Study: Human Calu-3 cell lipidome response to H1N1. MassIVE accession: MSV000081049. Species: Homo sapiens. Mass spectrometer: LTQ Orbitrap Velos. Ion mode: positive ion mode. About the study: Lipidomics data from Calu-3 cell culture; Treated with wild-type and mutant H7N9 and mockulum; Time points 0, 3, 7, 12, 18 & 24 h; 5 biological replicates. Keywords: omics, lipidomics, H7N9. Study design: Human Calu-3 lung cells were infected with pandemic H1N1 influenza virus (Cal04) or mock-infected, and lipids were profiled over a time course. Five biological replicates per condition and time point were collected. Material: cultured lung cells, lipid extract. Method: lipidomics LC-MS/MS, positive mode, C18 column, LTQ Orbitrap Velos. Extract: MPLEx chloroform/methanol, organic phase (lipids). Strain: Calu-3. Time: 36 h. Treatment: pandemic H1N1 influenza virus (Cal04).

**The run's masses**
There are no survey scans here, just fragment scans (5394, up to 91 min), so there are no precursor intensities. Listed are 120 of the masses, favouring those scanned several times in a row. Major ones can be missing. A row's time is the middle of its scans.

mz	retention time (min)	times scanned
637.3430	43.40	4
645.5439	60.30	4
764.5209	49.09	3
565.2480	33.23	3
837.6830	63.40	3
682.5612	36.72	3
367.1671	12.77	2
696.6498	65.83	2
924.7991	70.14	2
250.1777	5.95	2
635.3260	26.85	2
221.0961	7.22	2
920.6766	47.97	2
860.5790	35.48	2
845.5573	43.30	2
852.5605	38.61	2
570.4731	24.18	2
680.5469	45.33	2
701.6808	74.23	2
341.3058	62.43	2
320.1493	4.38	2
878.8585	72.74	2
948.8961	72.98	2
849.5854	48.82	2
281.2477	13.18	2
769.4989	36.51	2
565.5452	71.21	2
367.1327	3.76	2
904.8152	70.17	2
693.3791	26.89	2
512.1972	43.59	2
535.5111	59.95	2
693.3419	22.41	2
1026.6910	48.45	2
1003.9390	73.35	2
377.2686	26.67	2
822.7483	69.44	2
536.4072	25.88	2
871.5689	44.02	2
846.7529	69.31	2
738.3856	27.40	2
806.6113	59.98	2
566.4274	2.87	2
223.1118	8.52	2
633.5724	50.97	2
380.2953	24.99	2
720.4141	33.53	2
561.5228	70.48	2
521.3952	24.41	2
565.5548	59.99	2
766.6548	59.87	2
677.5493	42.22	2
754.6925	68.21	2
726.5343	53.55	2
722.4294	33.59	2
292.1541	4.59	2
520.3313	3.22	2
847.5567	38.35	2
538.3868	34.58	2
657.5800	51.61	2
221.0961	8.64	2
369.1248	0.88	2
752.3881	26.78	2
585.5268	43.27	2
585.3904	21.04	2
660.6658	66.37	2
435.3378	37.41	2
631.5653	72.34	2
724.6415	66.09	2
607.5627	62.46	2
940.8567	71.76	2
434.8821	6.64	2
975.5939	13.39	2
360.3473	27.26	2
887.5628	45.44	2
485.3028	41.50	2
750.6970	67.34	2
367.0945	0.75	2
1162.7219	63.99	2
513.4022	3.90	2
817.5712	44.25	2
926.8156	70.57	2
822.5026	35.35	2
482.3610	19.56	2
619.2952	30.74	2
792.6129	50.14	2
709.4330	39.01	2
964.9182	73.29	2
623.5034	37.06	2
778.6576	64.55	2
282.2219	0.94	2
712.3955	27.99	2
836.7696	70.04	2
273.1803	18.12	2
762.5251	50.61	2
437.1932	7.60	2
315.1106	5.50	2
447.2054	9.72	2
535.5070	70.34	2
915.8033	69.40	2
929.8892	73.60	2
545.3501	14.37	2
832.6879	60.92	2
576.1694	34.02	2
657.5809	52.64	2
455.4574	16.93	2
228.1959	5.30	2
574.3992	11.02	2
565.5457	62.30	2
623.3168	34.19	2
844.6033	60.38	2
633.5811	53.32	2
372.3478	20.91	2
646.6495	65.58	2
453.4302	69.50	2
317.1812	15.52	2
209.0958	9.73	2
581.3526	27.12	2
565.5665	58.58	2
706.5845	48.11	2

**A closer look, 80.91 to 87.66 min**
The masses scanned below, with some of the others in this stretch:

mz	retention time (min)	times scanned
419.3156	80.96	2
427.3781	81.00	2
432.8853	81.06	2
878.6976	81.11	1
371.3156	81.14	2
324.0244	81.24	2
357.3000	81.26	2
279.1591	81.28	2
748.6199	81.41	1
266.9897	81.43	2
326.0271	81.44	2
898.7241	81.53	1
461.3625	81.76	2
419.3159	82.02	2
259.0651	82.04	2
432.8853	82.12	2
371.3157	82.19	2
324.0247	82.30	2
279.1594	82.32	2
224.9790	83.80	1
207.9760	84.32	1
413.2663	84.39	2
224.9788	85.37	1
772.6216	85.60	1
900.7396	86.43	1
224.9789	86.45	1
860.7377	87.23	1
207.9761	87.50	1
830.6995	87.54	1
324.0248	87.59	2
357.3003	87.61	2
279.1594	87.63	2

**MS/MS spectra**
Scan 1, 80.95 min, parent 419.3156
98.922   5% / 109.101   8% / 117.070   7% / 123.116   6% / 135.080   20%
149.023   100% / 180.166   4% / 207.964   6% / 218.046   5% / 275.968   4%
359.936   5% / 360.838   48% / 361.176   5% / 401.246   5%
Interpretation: C26H43O4+; most likely C26H42O4 as [M+H]+. No structure assigned.
Annotated peaks: 109.101 C8H13+; 117.070 C9H9+; 123.116 C9H15+; 135.080 C9H11O+; 149.023 C8H5O3+

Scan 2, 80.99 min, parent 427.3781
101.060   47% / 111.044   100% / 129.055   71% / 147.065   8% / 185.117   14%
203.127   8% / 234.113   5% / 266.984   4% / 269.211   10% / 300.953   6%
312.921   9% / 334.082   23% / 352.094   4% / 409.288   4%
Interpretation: C26H51O4+; most likely C26H50O4 as [M+H]+. No structure assigned. Likely class: Fatty Acyls.
Chance of each structure for C26H50O4 [M+H]+: bis(8-methylnonyl) hexanedioate, CC(C)CCCCCCCOC(=O)CCCCC(=O)OCCCCCCCC(C)C (0.21); didecyl hexanedioate, CCCCCCCCCCOC(=O)CCCCC(=O)OCCCCCCCCCC (0.08); bis(5-methyl-2-propan-2-ylhexyl) hexanedioate, CC(C)CCC(COC(=O)CCCCC(=O)OCC(CCC(C)C)C(C)C)C(C)C (0.03); not listed (0.68)
Annotated peaks: 101.060 C5H9O2+; 111.044 C6H7O2+; 129.055 C6H9O3+; 147.065 C6H11O4+; 185.117 C10H17O3+; 203.127 C10H19O4+; 269.211 C16H29O3+

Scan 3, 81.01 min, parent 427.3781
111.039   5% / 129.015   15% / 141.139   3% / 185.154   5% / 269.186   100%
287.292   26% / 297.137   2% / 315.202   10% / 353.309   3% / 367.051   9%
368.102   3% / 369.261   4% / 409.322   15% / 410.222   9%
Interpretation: The ion is C26H51O4+. This scan alone may not settle the call. Some main peaks are unassigned, so the spectrum may be mixed.

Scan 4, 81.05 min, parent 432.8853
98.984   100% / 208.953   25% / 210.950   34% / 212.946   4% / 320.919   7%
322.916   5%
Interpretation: Reads as inorganic or metal-containing ion.

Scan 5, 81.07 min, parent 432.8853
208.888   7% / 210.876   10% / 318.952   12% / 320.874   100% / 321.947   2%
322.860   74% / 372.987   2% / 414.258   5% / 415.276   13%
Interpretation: Reads as inorganic or metal-containing ion. This scan alone may not settle the call.

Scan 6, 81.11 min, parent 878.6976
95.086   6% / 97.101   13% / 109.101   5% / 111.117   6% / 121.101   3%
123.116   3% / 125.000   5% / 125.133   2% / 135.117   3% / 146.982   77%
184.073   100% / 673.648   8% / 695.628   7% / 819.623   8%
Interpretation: Low-mass fragments fit 111.117 C8H15+, 97.101 C7H13+, 95.086 C7H11+. No formula scored well. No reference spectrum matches.

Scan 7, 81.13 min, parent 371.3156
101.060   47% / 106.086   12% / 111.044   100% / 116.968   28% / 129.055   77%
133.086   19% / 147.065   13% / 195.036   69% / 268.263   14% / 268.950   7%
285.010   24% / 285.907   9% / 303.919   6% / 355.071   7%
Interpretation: Tentatively Di(2-ethylhexyl) adipate, CCCCC(CC)COC(=O)CCCCC(=O)OCC(CC)CCCC or a related isomer (C22H42O4, [M+H]+). Likely class: Fatty Acyls.
Chance of each structure for C22H42O4 [M+H]+: Di(2-ethylhexyl) adipate, CCCCC(CC)COC(=O)CCCCC(=O)OCC(CC)CCCC (0.38); Dioctyl adipate, CCCCCCCCOC(=O)CCCCC(=O)OCCCCCCCC (0.05); not listed (0.57)
Annotated peaks: 101.060 C5H9O2+; 111.044 C6H7O2+; 129.055 C6H9O3+; 147.065 C6H11O4+

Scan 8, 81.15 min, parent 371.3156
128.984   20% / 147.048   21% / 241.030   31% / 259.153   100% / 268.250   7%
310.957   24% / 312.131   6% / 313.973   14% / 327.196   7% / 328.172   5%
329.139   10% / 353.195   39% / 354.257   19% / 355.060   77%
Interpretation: The ion is C22H43O4+. This scan alone may not settle the call. Some main peaks are unassigned, so the spectrum may be mixed.

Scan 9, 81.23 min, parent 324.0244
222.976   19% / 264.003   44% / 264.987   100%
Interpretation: Mass differences fit C2H4O2 to 264.003. Tentative formulas, best first: C11H12NNaO7P+, score 0.17; C6H16NO10P2+, score 0.11. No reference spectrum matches.

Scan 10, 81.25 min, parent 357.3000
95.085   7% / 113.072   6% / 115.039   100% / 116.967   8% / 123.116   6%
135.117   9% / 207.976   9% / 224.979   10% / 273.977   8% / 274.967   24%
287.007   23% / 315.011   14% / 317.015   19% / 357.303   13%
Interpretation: C21H41O4+; most likely C21H40O4 as [M+H]+. No structure assigned. Likely class: Fatty Acyls.
Annotated peaks: 95.085 C7H11+; 115.039 C5H7O3+; 123.116 C9H15+; 135.117 C10H15+; 357.303 C21H41O4+ precursor

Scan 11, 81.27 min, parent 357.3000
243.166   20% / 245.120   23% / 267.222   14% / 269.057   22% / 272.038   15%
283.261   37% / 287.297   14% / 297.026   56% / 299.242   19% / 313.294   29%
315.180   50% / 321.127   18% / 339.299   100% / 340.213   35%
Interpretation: Ion formula probably C21H41O4+. This scan alone may not settle the call.

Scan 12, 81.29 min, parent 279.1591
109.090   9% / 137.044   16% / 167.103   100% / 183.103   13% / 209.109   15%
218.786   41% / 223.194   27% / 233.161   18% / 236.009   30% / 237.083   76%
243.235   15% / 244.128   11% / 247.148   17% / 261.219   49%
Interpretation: The ion is C16H23O4+. This scan alone may not settle the call.

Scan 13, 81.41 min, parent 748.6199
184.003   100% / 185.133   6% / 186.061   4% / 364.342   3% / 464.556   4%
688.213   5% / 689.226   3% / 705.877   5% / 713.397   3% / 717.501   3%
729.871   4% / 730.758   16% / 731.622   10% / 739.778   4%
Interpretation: Ion formula probably C42H87NO7P+.

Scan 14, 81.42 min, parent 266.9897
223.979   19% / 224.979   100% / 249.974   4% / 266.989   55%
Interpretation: Reads as inorganic or metal-containing ion.

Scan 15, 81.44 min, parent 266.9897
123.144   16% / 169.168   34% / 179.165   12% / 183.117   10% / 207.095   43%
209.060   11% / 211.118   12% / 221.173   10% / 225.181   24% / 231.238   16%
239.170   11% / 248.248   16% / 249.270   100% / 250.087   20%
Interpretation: Reads as inorganic or metal-containing ion. This scan alone may not settle the call.

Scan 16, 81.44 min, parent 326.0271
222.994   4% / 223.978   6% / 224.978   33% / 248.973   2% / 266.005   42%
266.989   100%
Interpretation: Reads as inorganic or metal-containing ion. This scan alone may not settle the call.

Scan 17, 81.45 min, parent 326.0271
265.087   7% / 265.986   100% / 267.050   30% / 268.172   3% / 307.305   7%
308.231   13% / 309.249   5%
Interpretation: Reads as inorganic or metal-containing ion. This scan alone may not settle the call.

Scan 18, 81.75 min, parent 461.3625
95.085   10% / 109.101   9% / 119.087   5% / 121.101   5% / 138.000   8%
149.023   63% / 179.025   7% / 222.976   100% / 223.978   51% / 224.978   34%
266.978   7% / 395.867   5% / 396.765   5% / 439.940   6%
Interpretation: Low-mass fragments fit 109.101 C8H13+, 95.085 C7H11+. No formula scored well. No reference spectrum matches.

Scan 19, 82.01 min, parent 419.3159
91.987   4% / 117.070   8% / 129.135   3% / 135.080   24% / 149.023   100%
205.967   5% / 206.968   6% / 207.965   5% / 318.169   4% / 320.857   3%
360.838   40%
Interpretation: C26H43O4+; most likely C26H42O4 as [M+H]+. No structure assigned. This scan alone may not settle the call.
Annotated peaks: 117.070 C9H9+; 135.080 C9H11O+; 149.023 C8H5O3+

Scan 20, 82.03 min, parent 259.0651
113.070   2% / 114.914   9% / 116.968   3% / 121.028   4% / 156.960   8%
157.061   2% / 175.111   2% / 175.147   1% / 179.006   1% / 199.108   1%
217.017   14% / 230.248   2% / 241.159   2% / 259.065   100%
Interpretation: Mass differences fit C3H6 to 217.017. Low-mass fragments fit 157.061 C6H9N2O3+. No formula scored well. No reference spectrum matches.

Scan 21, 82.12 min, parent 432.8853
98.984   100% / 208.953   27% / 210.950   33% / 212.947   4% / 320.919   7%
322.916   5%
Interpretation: Reads as inorganic or metal-containing ion.

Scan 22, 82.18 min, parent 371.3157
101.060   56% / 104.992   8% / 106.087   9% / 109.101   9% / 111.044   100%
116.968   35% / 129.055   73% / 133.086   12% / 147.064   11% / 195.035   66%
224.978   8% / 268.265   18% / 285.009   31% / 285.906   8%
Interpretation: Tentatively Di(2-ethylhexyl) adipate, CCCCC(CC)COC(=O)CCCCC(=O)OCC(CC)CCCC or a related isomer (C22H42O4, [M+H]+). Likely class: Fatty Acyls.
Chance of each structure for C22H42O4 [M+H]+: Di(2-ethylhexyl) adipate, CCCCC(CC)COC(=O)CCCCC(=O)OCC(CC)CCCC (0.37); Dioctyl adipate, CCCCCCCCOC(=O)CCCCC(=O)OCCCCCCCC (0.05); not listed (0.58)
Annotated peaks: 101.060 C5H9O2+; 109.101 C8H13+; 111.044 C6H7O2+; 129.055 C6H9O3+; 147.064 C6H11O4+

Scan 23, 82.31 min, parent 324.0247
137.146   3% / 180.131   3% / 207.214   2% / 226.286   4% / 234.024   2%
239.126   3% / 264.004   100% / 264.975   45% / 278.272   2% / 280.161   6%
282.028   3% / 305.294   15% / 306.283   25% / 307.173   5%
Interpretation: Reads as inorganic or metal-containing ion. This scan alone may not settle the call.

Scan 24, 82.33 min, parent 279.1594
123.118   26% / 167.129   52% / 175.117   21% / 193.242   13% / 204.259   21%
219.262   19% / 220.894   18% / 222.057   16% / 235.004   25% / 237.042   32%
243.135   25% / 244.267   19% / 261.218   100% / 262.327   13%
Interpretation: The ion is C16H23O4+. This scan alone may not settle the call.

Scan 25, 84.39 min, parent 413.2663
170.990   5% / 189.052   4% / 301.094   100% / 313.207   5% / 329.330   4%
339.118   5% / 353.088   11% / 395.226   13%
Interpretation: Ion formula probably C24H38NaO4+. Another ion of the same compound would help confirm this.

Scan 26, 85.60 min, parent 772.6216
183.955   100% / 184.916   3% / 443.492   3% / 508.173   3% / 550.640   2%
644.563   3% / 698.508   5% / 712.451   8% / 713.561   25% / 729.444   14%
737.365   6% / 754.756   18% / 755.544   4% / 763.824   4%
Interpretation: Ion formula probably C44H87NO7P+.

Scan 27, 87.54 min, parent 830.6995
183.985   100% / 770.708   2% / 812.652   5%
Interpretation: Ion formula probably C48H97NO7P+. This scan alone may not settle the call. Some main peaks are unassigned, so the spectrum may be mixed.

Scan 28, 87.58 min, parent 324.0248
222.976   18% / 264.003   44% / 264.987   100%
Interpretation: Reads as inorganic or metal-containing ion. This scan alone may not settle the call.

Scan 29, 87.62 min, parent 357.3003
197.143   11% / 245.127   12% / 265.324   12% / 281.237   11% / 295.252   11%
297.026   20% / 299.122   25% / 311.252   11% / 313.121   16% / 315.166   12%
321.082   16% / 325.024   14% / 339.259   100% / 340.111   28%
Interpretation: Ion formula probably C21H41O4+. This scan alone may not settle the call.

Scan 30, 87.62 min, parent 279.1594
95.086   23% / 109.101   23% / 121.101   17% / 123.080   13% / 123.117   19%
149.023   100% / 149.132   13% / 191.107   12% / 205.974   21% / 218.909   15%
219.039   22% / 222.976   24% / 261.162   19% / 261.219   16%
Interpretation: C16H23O4+; most likely C16H22O4 as [M+H]+. No structure assigned. Likely class: Benzene and substituted derivatives.
Chance of each structure for C16H22O4 [M+H]+: Dibutyl phthalate, CCCCOC(=O)c1ccccc1C(=O)OCCCC (0.10); Octyl hydrogen phthalate, CCCCCCCCOC(=O)c1ccccc1C(=O)O (0.04); Diisobutyl phthalate, CC(C)COC(=O)c1ccccc1C(=O)OCC(C)C (0.03); not listed (0.83)
Annotated peaks: 95.086 C7H11+; 109.101 C8H13+; 121.101 C9H13+; 123.080 C8H11O+; 123.117 C9H15+; 149.023 C8H5O3+; 149.132 C11H17+; 191.107 C12H15O2+

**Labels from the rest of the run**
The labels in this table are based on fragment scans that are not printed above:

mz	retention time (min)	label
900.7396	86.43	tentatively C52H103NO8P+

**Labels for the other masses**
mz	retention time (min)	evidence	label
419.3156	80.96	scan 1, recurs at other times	probably C26H42O4 [M+H]+ (perhaps background, or a peak's tail)
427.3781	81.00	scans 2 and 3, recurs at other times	probably C26H50O4 [M+H]+ (perhaps background, or a peak's tail)
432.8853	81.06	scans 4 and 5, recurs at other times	probably an inorganic or metal-containing ion (perhaps background, or a peak's tail)
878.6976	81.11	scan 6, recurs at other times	unknown (perhaps background, or a peak's tail)
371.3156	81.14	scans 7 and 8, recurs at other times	tentatively Di(2-ethylhexyl) adipate or an isomer, C22H42O4 [M+H]+, usually a lab contaminant (perhaps background, or a peak's tail)
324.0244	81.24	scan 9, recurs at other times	unknown (perhaps background, or a peak's tail)
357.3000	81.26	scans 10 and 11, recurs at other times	probably C21H40O4 [M+H]+ (perhaps background, or a peak's tail)
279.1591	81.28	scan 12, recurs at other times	probably C16H23O4+ (perhaps background, or a peak's tail)
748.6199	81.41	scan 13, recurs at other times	tentatively C42H87NO7P+ (perhaps background, or a peak's tail)
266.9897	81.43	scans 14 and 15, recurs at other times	probably an inorganic or metal-containing ion (perhaps background, or a peak's tail)
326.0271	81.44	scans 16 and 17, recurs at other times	probably an inorganic or metal-containing ion (perhaps background, or a peak's tail)
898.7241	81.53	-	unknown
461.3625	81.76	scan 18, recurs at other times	unknown (perhaps background, or a peak's tail)
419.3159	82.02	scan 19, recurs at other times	probably C26H42O4 [M+H]+ (perhaps background, or a peak's tail)
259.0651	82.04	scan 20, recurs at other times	unknown (perhaps background, or a peak's tail)
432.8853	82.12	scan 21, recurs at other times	probably an inorganic or metal-containing ion (perhaps background, or a peak's tail)
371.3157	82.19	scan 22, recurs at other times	tentatively Di(2-ethylhexyl) adipate or an isomer, C22H42O4 [M+H]+, usually a lab contaminant (perhaps background, or a peak's tail)
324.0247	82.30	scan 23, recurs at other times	probably an inorganic or metal-containing ion (perhaps background, or a peak's tail)
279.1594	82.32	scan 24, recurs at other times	probably C16H23O4+ (perhaps background, or a peak's tail)
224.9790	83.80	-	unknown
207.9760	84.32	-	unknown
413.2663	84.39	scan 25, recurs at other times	tentatively C24H38NaO4+ (perhaps background, or a peak's tail)
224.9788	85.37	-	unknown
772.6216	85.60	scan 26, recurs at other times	tentatively C44H87NO7P+ (perhaps background, or a peak's tail)
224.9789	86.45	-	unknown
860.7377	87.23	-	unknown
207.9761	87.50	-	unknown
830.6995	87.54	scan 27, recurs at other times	tentatively C48H97NO7P+ (the spectrum may be mixed) (perhaps background, or a peak's tail)
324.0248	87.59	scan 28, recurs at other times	probably an inorganic or metal-containing ion (perhaps background, or a peak's tail)
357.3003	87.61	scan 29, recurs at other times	tentatively C21H41O4+ (perhaps background, or a peak's tail)
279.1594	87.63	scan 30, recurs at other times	probably C16H22O4 [M+H]+ (perhaps background, or a peak's tail)